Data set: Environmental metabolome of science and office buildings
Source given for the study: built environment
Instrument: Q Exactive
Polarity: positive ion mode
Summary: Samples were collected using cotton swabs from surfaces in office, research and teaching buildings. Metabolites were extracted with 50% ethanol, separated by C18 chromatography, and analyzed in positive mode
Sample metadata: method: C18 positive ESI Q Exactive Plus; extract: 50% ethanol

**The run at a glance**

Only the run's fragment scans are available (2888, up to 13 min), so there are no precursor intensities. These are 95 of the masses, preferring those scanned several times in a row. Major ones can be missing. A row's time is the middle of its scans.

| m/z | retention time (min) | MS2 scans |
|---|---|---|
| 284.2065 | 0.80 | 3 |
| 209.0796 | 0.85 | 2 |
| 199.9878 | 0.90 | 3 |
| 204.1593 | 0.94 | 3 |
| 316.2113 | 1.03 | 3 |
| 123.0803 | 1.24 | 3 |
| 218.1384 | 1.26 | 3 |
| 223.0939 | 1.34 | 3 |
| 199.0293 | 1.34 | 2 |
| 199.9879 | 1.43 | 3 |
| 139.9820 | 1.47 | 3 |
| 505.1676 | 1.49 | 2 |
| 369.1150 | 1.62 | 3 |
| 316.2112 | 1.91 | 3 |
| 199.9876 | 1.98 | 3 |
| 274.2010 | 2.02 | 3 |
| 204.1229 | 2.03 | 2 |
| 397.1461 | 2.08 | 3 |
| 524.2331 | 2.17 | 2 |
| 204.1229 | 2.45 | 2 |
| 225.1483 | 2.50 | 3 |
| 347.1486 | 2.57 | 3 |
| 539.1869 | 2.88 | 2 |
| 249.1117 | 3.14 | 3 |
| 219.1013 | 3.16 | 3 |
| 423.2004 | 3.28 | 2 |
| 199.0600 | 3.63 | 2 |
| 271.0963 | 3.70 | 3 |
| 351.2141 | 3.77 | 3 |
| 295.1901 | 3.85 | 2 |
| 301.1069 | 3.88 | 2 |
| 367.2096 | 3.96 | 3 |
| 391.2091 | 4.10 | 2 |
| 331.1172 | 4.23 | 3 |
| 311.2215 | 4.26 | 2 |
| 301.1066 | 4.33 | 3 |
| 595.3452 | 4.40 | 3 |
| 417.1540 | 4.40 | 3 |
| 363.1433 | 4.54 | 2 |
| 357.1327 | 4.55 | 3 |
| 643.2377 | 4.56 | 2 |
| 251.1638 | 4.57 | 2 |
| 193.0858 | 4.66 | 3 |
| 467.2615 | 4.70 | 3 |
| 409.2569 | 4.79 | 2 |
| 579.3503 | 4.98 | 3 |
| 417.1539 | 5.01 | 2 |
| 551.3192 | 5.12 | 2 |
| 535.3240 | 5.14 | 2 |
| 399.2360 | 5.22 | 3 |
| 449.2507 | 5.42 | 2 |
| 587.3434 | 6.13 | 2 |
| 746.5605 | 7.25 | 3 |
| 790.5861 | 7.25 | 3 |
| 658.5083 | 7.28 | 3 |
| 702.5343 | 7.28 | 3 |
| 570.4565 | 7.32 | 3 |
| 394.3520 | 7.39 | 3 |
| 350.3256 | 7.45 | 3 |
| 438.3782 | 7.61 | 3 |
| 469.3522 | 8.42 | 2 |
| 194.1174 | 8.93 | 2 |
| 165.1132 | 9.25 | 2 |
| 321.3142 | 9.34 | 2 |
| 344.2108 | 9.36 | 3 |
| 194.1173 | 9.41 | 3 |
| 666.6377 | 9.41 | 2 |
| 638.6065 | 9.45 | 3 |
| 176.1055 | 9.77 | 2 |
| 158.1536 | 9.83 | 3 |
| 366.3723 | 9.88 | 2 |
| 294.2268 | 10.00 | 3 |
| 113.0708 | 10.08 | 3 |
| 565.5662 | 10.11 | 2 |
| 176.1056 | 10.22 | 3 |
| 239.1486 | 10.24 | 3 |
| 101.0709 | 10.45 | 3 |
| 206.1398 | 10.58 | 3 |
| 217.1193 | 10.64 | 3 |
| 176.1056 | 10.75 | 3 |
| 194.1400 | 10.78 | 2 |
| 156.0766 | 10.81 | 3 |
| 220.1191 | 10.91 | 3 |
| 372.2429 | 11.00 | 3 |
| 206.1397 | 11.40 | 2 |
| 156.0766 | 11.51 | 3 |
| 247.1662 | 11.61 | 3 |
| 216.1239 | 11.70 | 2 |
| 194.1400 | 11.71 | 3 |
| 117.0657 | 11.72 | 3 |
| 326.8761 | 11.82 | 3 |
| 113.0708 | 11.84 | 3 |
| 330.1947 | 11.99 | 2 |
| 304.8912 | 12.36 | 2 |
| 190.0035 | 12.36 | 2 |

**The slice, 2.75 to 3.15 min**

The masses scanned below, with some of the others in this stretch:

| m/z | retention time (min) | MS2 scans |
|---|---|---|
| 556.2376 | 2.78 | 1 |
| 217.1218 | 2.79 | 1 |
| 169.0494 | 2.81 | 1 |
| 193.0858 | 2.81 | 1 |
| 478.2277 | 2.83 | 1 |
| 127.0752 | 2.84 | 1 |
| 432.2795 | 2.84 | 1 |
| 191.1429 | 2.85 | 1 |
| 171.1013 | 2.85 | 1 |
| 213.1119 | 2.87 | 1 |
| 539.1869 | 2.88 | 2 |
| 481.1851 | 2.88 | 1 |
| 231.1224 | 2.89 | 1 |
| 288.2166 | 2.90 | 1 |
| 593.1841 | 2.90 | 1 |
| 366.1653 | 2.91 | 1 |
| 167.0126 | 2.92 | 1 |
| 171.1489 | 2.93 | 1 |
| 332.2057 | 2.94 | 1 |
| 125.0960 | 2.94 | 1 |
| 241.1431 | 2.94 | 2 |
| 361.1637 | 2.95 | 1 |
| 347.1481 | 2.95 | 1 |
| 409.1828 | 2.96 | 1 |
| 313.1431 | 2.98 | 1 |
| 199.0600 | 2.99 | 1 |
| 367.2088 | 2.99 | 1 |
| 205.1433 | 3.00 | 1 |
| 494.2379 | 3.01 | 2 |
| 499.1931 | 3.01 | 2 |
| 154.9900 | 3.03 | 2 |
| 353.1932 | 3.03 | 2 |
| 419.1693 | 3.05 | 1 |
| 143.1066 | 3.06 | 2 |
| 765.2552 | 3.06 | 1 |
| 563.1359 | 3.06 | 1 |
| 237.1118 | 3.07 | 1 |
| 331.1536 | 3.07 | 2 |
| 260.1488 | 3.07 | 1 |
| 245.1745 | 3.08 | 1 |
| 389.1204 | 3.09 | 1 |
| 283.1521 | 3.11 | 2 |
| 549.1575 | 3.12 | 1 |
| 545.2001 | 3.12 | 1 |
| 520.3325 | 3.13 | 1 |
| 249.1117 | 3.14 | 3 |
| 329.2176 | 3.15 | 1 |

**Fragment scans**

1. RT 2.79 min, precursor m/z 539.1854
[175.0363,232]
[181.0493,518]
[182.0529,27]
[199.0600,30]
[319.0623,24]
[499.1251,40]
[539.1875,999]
Tentative composition C27H32NaO10+.
Annotated peaks:
- 539.1875: C27H32NaO10+ (precursor)
- 319.0623: C10H16NaO10+
- 199.0600: C9H11O5+
- 181.0493: C9H9O4+
- 175.0363: C8H8NaO3+
Candidates for C27H32O10 [M+Na]+, with the chance of each:
- COc1cc(C(O)C(CO)Oc2ccc(C(O)C(CO)c3ccc(O)c(OC)c3)cc2OC)ccc1O, p=0.31
- not listed, p=0.69

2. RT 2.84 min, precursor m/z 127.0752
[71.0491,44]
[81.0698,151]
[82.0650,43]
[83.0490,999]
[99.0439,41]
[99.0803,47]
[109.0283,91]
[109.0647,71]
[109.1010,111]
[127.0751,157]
The ion is C7H11O2+.
Annotated peaks:
- 127.0751: C7H11O2+ (precursor)
- 109.0647: C7H9O+
- 99.0803: C6H11O+
- 99.0439: C5H7O2+
- 83.0490: C5H7O+
- 81.0698: C6H9+
- 71.0491: C4H7O+

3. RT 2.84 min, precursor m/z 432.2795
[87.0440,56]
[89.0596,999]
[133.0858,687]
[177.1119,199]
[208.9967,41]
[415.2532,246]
Likely Nonaethylene glycol, OCCOCCOCCOCCOCCOCCOCCOCCOCCO (C18H38O10, [M+NH4]+). Class: Organooxygen compounds.
Annotated peaks:
- 415.2532: C18H39O10+
- 177.1119: C8H17O4+ from *CCOCCOCCOCCO
- 133.0858: C6H13O3+ from *CCOCCOCCO
- 89.0596: C4H9O2+ from *CCOCCO
- 87.0440: C4H7O2+
Candidates for C18H38O10 [M+NH4]+, with the chance of each:
- Nonaethylene glycol, OCCOCCOCCOCCOCCOCCOCCOCCOCCO, p=0.88
- not listed, p=0.12

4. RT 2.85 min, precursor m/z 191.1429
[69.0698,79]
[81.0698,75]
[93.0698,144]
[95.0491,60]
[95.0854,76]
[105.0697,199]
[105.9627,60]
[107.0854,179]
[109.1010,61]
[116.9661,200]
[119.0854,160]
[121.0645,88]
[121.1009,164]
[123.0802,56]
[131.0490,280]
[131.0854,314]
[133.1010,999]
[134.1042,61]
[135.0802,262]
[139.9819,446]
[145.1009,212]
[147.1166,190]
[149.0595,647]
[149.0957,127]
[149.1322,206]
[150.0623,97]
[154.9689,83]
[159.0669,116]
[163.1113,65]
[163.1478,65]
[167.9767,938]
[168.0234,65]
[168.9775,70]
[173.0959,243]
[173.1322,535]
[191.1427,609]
The ion is C13H19O+.
Annotated peaks:
- 191.1427: C13H19O+ (precursor)
- 173.1322: C13H17+
- 163.1478: C12H19+
- 163.1113: C11H15O+
- 149.1322: C11H17+
- 149.0957: C10H13O+
- 147.1166: C11H15+
- 145.1009: C11H13+
- 135.0802: C9H11O+
- 133.1010: C10H13+
- 131.0854: C10H11+
- 123.0802: C8H11O+
- 121.1009: C9H13+
- 121.0645: C8H9O+
- 119.0854: C9H11+
- 109.1010: C8H13+
- 107.0854: C8H11+
- 105.0697: C8H9+
- 95.0854: C7H11+
- 95.0491: C6H7O+
- 93.0698: C7H9+
- 81.0698: C6H9+
- 69.0698: C5H9+

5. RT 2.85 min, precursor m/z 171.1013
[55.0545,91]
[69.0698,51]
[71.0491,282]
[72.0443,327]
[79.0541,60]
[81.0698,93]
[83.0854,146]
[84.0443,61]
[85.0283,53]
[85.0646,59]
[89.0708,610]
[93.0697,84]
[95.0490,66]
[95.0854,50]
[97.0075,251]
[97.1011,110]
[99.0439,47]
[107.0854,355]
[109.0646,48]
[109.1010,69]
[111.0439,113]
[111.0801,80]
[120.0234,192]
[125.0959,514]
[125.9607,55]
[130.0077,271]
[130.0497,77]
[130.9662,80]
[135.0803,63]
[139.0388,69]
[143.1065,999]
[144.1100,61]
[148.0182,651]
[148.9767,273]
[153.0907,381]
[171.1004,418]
Ion C9H15O3+, likely [M+H]+ of C9H14O3; structure open.
Annotated peaks:
- 171.1004: C9H15O3+ (precursor)
- 153.0907: C9H13O2+
- 143.1065: C8H15O2+
- 135.0803: C9H11O+
- 125.0959: C8H13O+
- 111.0801: C7H11O+
- 111.0439: C6H7O2+
- 109.1010: C8H13+
- 109.0646: C7H9O+
- 107.0854: C8H11+
- 99.0439: C5H7O2+
- 97.1011: C7H13+
- 95.0854: C7H11+
- 95.0490: C6H7O+
- 93.0697: C7H9+
- 85.0646: C5H9O+
- 85.0283: C4H5O2+
- 83.0854: C6H11+
- 81.0698: C6H9+
- 79.0541: C6H7+
- 71.0491: C4H7O+
- 69.0698: C5H9+
- 55.0545: C4H7+

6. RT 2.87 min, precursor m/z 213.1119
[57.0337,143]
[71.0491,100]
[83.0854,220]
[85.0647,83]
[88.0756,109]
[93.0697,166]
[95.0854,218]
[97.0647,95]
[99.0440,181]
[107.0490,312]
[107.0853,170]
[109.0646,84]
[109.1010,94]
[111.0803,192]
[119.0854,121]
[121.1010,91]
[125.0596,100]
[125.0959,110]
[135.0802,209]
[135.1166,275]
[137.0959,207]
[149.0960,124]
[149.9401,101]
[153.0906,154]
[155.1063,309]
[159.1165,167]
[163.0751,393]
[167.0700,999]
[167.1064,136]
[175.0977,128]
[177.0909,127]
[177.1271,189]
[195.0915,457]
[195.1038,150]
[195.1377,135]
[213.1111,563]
Ion C11H17O4+, likely [M+H]+ of C11H16O4; structure open. Class: Phenols.
Annotated peaks:
- 213.1111: C11H17O4+ (precursor)
- 177.0909: C11H13O2+
- 167.1064: C10H15O2+
- 167.0700: C9H11O3+
- 163.0751: C10H11O2+
- 155.1063: C9H15O2+
- 153.0906: C9H13O2+
- 149.0960: C10H13O+
- 137.0959: C9H13O+
- 135.1166: C10H15+
- 135.0802: C9H11O+
- 125.0959: C8H13O+
- 125.0596: C7H9O2+
- 121.1010: C9H13+
- 119.0854: C9H11+
- 111.0803: C7H11O+
- 109.1010: C8H13+
- 109.0646: C7H9O+
- 107.0853: C8H11+
- 107.0490: C7H7O+
- 99.0440: C5H7O2+
- 97.0647: C6H9O+
- 95.0854: C7H11+
- 93.0697: C7H9+
- 85.0647: C5H9O+
- 83.0854: C6H11+
- 71.0491: C4H7O+
- 57.0337: C3H5O+
Candidates for C11H16O4 [M+H]+, with the chance of each:
- 4-(3-hydroxypropyl)-2,6-dimethoxyphenol, COc1cc(CCCO)cc(OC)c1O, p=0.38
- not listed, p=0.62

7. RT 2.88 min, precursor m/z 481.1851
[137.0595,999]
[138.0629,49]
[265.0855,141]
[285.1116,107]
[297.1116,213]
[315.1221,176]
Tentative composition C27H29O8+.
Annotated peaks:
- 315.1221: C18H19O5+
- 297.1116: C18H17O4+
- 285.1116: C17H17O4+
- 265.0855: C17H13O3+
- 137.0595: C8H9O2+

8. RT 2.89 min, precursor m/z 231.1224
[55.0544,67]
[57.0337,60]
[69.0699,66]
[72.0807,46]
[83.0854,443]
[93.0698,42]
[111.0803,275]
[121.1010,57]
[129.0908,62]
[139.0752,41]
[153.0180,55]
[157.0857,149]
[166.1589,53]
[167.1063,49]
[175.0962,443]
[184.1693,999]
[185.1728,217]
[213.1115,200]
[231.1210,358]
Ion C11H19O5+, likely [M+H]+ of C11H18O5; structure open.
Annotated peaks:
- 231.1210: C11H19O5+ (precursor)
- 213.1115: C11H17O4+
- 175.0962: C8H15O4+
- 167.1063: C10H15O2+
- 157.0857: C8H13O3+
- 139.0752: C8H11O2+
- 129.0908: C7H13O2+
- 121.1010: C9H13+
- 111.0803: C7H11O+
- 93.0698: C7H9+
- 83.0854: C6H11+
- 69.0699: C5H9+
- 57.0337: C3H5O+
- 55.0544: C4H7+
Candidates for C11H18O5 [M+H]+, with the chance of each:
- 8-(oxiran-2-ylmethoxy)-8-oxooctanoic acid, O=C(O)CCCCCCC(=O)OCC1CO1, p=0.23
- not listed, p=0.77

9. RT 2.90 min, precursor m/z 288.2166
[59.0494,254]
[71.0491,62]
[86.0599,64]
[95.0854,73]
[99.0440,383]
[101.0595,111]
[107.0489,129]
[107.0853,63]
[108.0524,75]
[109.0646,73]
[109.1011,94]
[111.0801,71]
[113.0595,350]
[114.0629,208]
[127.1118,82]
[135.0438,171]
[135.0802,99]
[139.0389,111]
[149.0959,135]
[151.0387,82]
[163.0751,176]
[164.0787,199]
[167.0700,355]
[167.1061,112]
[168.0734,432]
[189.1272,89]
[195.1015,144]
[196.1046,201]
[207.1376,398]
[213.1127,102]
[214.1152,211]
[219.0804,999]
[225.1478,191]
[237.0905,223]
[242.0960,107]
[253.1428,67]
Tentative composition C15H30NO4+. A better scan would help confirm this. Some main peaks are unassigned, so the spectrum may be mixed.

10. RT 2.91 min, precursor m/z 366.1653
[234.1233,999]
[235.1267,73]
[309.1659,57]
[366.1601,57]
Mass differences fit C5H8O4 to 234.1233. Formula candidates: C17H24N3O6+, score 0.68. Top candidate: [M+H]+ of C17H23N3O6.

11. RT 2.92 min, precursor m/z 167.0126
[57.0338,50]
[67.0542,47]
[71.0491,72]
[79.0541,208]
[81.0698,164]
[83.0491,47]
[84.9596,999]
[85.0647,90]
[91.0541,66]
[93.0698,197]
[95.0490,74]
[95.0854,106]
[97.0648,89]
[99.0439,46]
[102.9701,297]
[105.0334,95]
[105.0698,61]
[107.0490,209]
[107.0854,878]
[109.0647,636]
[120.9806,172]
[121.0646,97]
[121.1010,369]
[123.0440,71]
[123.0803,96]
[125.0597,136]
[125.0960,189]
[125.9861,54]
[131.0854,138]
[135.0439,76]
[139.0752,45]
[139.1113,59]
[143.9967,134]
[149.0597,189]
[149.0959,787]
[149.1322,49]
Reads as inorganic or metal-containing ion. A better scan would help confirm this.

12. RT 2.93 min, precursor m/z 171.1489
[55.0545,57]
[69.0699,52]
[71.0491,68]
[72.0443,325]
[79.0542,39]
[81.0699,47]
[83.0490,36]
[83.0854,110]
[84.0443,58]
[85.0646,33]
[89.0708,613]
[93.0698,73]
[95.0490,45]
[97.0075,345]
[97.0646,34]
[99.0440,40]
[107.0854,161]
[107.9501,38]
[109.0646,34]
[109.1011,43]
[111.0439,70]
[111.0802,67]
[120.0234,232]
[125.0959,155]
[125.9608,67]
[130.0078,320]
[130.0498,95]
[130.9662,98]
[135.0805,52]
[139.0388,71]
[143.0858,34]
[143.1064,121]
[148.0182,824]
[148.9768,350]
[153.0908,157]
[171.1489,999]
The ion is C9H19N2O+. A better scan would help confirm this.

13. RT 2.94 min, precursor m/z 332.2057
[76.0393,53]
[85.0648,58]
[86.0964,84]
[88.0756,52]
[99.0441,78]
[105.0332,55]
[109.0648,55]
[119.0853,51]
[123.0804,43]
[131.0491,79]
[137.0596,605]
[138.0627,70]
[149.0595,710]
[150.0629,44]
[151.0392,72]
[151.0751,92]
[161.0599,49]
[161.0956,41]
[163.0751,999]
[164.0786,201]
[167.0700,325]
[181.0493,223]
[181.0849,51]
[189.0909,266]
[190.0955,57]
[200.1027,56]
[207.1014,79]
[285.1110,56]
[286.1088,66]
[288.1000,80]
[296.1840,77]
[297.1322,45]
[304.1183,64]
Tentative composition C16H30NO6+. A better scan would help confirm this.
Annotated peaks:
- 181.0849: C10H13O3+
- 181.0493: C9H9O4+
- 167.0700: C9H11O3+
- 163.0751: C10H11O2+
- 161.0956: C11H13O+
- 161.0599: C10H9O2+
- 151.0751: C9H11O2+
- 151.0392: C8H7O3+
- 149.0595: C9H9O2+
- 137.0596: C8H9O2+
- 131.0491: C9H7O+
- 123.0804: C8H11O+
- 119.0853: C9H11+
- 109.0648: C7H9O+
- 105.0332: C7H5O+
- 99.0441: C5H7O2+
- 85.0648: C5H9O+

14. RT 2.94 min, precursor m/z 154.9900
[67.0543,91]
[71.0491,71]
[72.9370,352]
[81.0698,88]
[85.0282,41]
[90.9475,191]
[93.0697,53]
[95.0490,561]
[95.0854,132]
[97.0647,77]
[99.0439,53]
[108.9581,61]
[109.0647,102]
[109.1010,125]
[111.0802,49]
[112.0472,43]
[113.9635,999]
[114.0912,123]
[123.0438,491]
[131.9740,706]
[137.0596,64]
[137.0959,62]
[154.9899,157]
Probably not a sample metabolite as such: iron adduct ion, FeC4H7N2O+.

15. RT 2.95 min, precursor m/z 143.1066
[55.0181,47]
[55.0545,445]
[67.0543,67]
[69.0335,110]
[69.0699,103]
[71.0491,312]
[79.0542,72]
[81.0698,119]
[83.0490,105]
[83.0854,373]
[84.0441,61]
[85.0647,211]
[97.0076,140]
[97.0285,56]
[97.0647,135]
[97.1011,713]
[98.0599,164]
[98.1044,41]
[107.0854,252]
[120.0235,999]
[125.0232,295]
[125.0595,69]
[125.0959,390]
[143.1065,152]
Ion C8H15O2+, likely [M+H]+ of C8H14O2; structure open.
Annotated peaks:
- 143.1065: C8H15O2+ (precursor)
- 125.0959: C8H13O+
- 107.0854: C8H11+
- 97.1011: C7H13+
- 97.0647: C6H9O+
- 85.0647: C5H9O+
- 83.0854: C6H11+
- 83.0490: C5H7O+
- 81.0698: C6H9+
- 79.0542: C6H7+
- 71.0491: C4H7O+
- 69.0699: C5H9+
- 69.0335: C4H5O+
- 67.0543: C5H7+
- 55.0545: C4H7+
- 55.0181: C3H3O+
Candidates for C8H14O2 [M+H]+, with the chance of each:
- CCCC1CCCC(=O)O1, p=0.06
- gamma-Octanolactone, CCCCC1CCC(=O)O1, p=0.04
- not listed, p=0.90

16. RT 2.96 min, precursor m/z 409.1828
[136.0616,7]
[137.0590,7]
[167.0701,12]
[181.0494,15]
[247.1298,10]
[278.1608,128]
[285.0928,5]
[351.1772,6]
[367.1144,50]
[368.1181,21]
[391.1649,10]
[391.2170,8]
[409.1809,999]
Tentative composition C19H30NaO8+.

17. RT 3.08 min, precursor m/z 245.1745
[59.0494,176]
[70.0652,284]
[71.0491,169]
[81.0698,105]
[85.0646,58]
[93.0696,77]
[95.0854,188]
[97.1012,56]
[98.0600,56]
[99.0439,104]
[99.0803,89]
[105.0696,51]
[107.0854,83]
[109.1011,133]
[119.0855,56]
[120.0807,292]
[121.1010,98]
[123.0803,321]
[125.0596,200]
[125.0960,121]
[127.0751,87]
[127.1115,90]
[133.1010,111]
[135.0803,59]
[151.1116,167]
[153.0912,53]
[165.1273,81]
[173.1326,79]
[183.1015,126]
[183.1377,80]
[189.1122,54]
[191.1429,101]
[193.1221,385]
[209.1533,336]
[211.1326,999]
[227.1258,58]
Mass differences fit 2 H2O to 209.1533, 3 H2O to 191.1429. Low-mass fragments fit 127.1115 C8H15O+, 127.0751 C7H11O2+, 125.0960 C8H13O+, 120.0807 C8H10N+, 109.1011 C8H13+, 99.0803 C6H11O+, 99.0439 C5H7O2+, 97.1012 C7H13+, 95.0854 C7H11+, 85.0646 C5H9O+, 81.0698 C6H9+, 71.0491 C4H7O+, 70.0652 C4H8N+, 59.0494 C3H7O+. Possible markers: 120.0807 (phenylalanine immonium), 70.0652 (proline immonium).

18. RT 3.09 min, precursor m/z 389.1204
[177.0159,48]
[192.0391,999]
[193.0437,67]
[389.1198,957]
Ion C18H22NaO8+, likely [M+Na]+ of C18H22O8; structure open.
Annotated peaks:
- 389.1198: C18H22NaO8+ (precursor)
- 192.0391: C8H9NaO4+•
- 177.0159: C7H6NaO4+
Candidates for C18H22O8 [M+Na]+, with the chance of each:
- COc1cc(C(O)C(CO)Oc2c(OC)cc(O)cc2OC)ccc1O, p=0.14
- COc1cc(C(O)COc2c(OC)cc(O)cc2OC)cc(OC)c1O (in silico), p=0.03
- not listed, p=0.83

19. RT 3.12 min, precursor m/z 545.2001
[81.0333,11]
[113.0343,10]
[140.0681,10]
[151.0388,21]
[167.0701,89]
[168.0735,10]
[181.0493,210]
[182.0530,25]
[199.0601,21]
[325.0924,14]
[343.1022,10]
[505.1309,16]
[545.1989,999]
Low-mass fragments fit 167.0701 C9H11O3+, 81.0333 C5H5O+. Formula candidates: C27H30N4NaO7+, score 0.14.

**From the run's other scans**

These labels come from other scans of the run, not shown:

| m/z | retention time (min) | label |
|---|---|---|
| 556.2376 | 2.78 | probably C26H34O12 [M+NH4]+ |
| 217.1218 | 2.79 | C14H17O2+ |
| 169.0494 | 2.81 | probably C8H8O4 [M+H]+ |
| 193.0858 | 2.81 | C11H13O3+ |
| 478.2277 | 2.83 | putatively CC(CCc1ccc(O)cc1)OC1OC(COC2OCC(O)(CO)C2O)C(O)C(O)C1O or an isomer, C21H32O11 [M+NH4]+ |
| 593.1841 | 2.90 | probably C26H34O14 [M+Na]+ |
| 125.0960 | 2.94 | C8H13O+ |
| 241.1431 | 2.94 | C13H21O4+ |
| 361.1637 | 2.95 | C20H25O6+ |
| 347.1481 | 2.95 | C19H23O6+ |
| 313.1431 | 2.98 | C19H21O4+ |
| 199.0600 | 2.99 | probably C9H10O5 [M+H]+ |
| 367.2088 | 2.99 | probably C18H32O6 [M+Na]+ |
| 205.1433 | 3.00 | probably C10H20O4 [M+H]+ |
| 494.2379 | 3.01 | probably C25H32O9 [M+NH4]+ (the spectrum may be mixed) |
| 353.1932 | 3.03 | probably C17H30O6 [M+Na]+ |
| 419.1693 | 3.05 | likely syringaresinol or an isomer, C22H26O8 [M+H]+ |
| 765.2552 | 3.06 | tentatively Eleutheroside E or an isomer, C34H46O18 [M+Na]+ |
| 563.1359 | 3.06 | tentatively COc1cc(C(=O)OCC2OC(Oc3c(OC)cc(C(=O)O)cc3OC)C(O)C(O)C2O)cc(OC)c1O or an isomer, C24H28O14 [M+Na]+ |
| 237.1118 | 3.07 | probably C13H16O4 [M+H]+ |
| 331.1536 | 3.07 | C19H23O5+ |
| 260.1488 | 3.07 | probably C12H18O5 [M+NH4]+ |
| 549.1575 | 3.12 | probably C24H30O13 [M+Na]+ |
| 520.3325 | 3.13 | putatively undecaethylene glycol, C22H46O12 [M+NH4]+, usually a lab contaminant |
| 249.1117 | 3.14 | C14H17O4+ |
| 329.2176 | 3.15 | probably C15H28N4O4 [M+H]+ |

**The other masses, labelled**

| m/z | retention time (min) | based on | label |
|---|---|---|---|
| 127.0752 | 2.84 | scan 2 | C7H11O2+ |
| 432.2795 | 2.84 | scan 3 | likely Nonaethylene glycol, C18H38O10 [M+NH4]+, usually a lab contaminant |
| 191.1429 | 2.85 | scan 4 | C13H19O+ |
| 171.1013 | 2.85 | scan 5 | probably C9H14O3 [M+H]+ |
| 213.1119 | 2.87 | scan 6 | probably C11H16O4 [M+H]+ |
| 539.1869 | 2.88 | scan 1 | tentatively C27H32NaO10+ |
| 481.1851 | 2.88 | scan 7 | tentatively C27H29O8+ |
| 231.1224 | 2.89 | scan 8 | probably C11H18O5 [M+H]+ |
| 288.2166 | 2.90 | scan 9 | tentatively C15H30NO4+ (the spectrum may be mixed) |
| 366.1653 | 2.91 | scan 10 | unassigned |
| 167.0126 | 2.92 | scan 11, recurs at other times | probably an inorganic or metal-containing ion (perhaps background, or a peak's tail) |
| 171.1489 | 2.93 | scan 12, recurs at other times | probably C9H19N2O+ (perhaps background, or a peak's tail) |
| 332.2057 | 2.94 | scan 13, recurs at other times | tentatively C16H30NO6+ (perhaps background, or a peak's tail) |
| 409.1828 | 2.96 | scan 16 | tentatively C19H30NaO8+ |
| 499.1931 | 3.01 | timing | probably [M+Na]+ of the molecule that gives 494.2379 (C25H32O9) |
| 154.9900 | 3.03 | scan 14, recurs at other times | probably an iron adduct ion (perhaps background, or a peak's tail) |
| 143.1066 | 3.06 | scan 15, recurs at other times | probably C8H14O2 [M+H]+ (perhaps background, or a peak's tail) |
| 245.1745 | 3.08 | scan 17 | unassigned |
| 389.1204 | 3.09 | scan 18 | probably C18H22O8 [M+Na]+ |
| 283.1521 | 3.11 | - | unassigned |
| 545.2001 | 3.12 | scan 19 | unassigned |

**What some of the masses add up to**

- At 3.01 min, 2 masses probably come from one molecule, C25H32O9: 494.2379 [M+NH4]+ and 499.1931 [M+Na]+.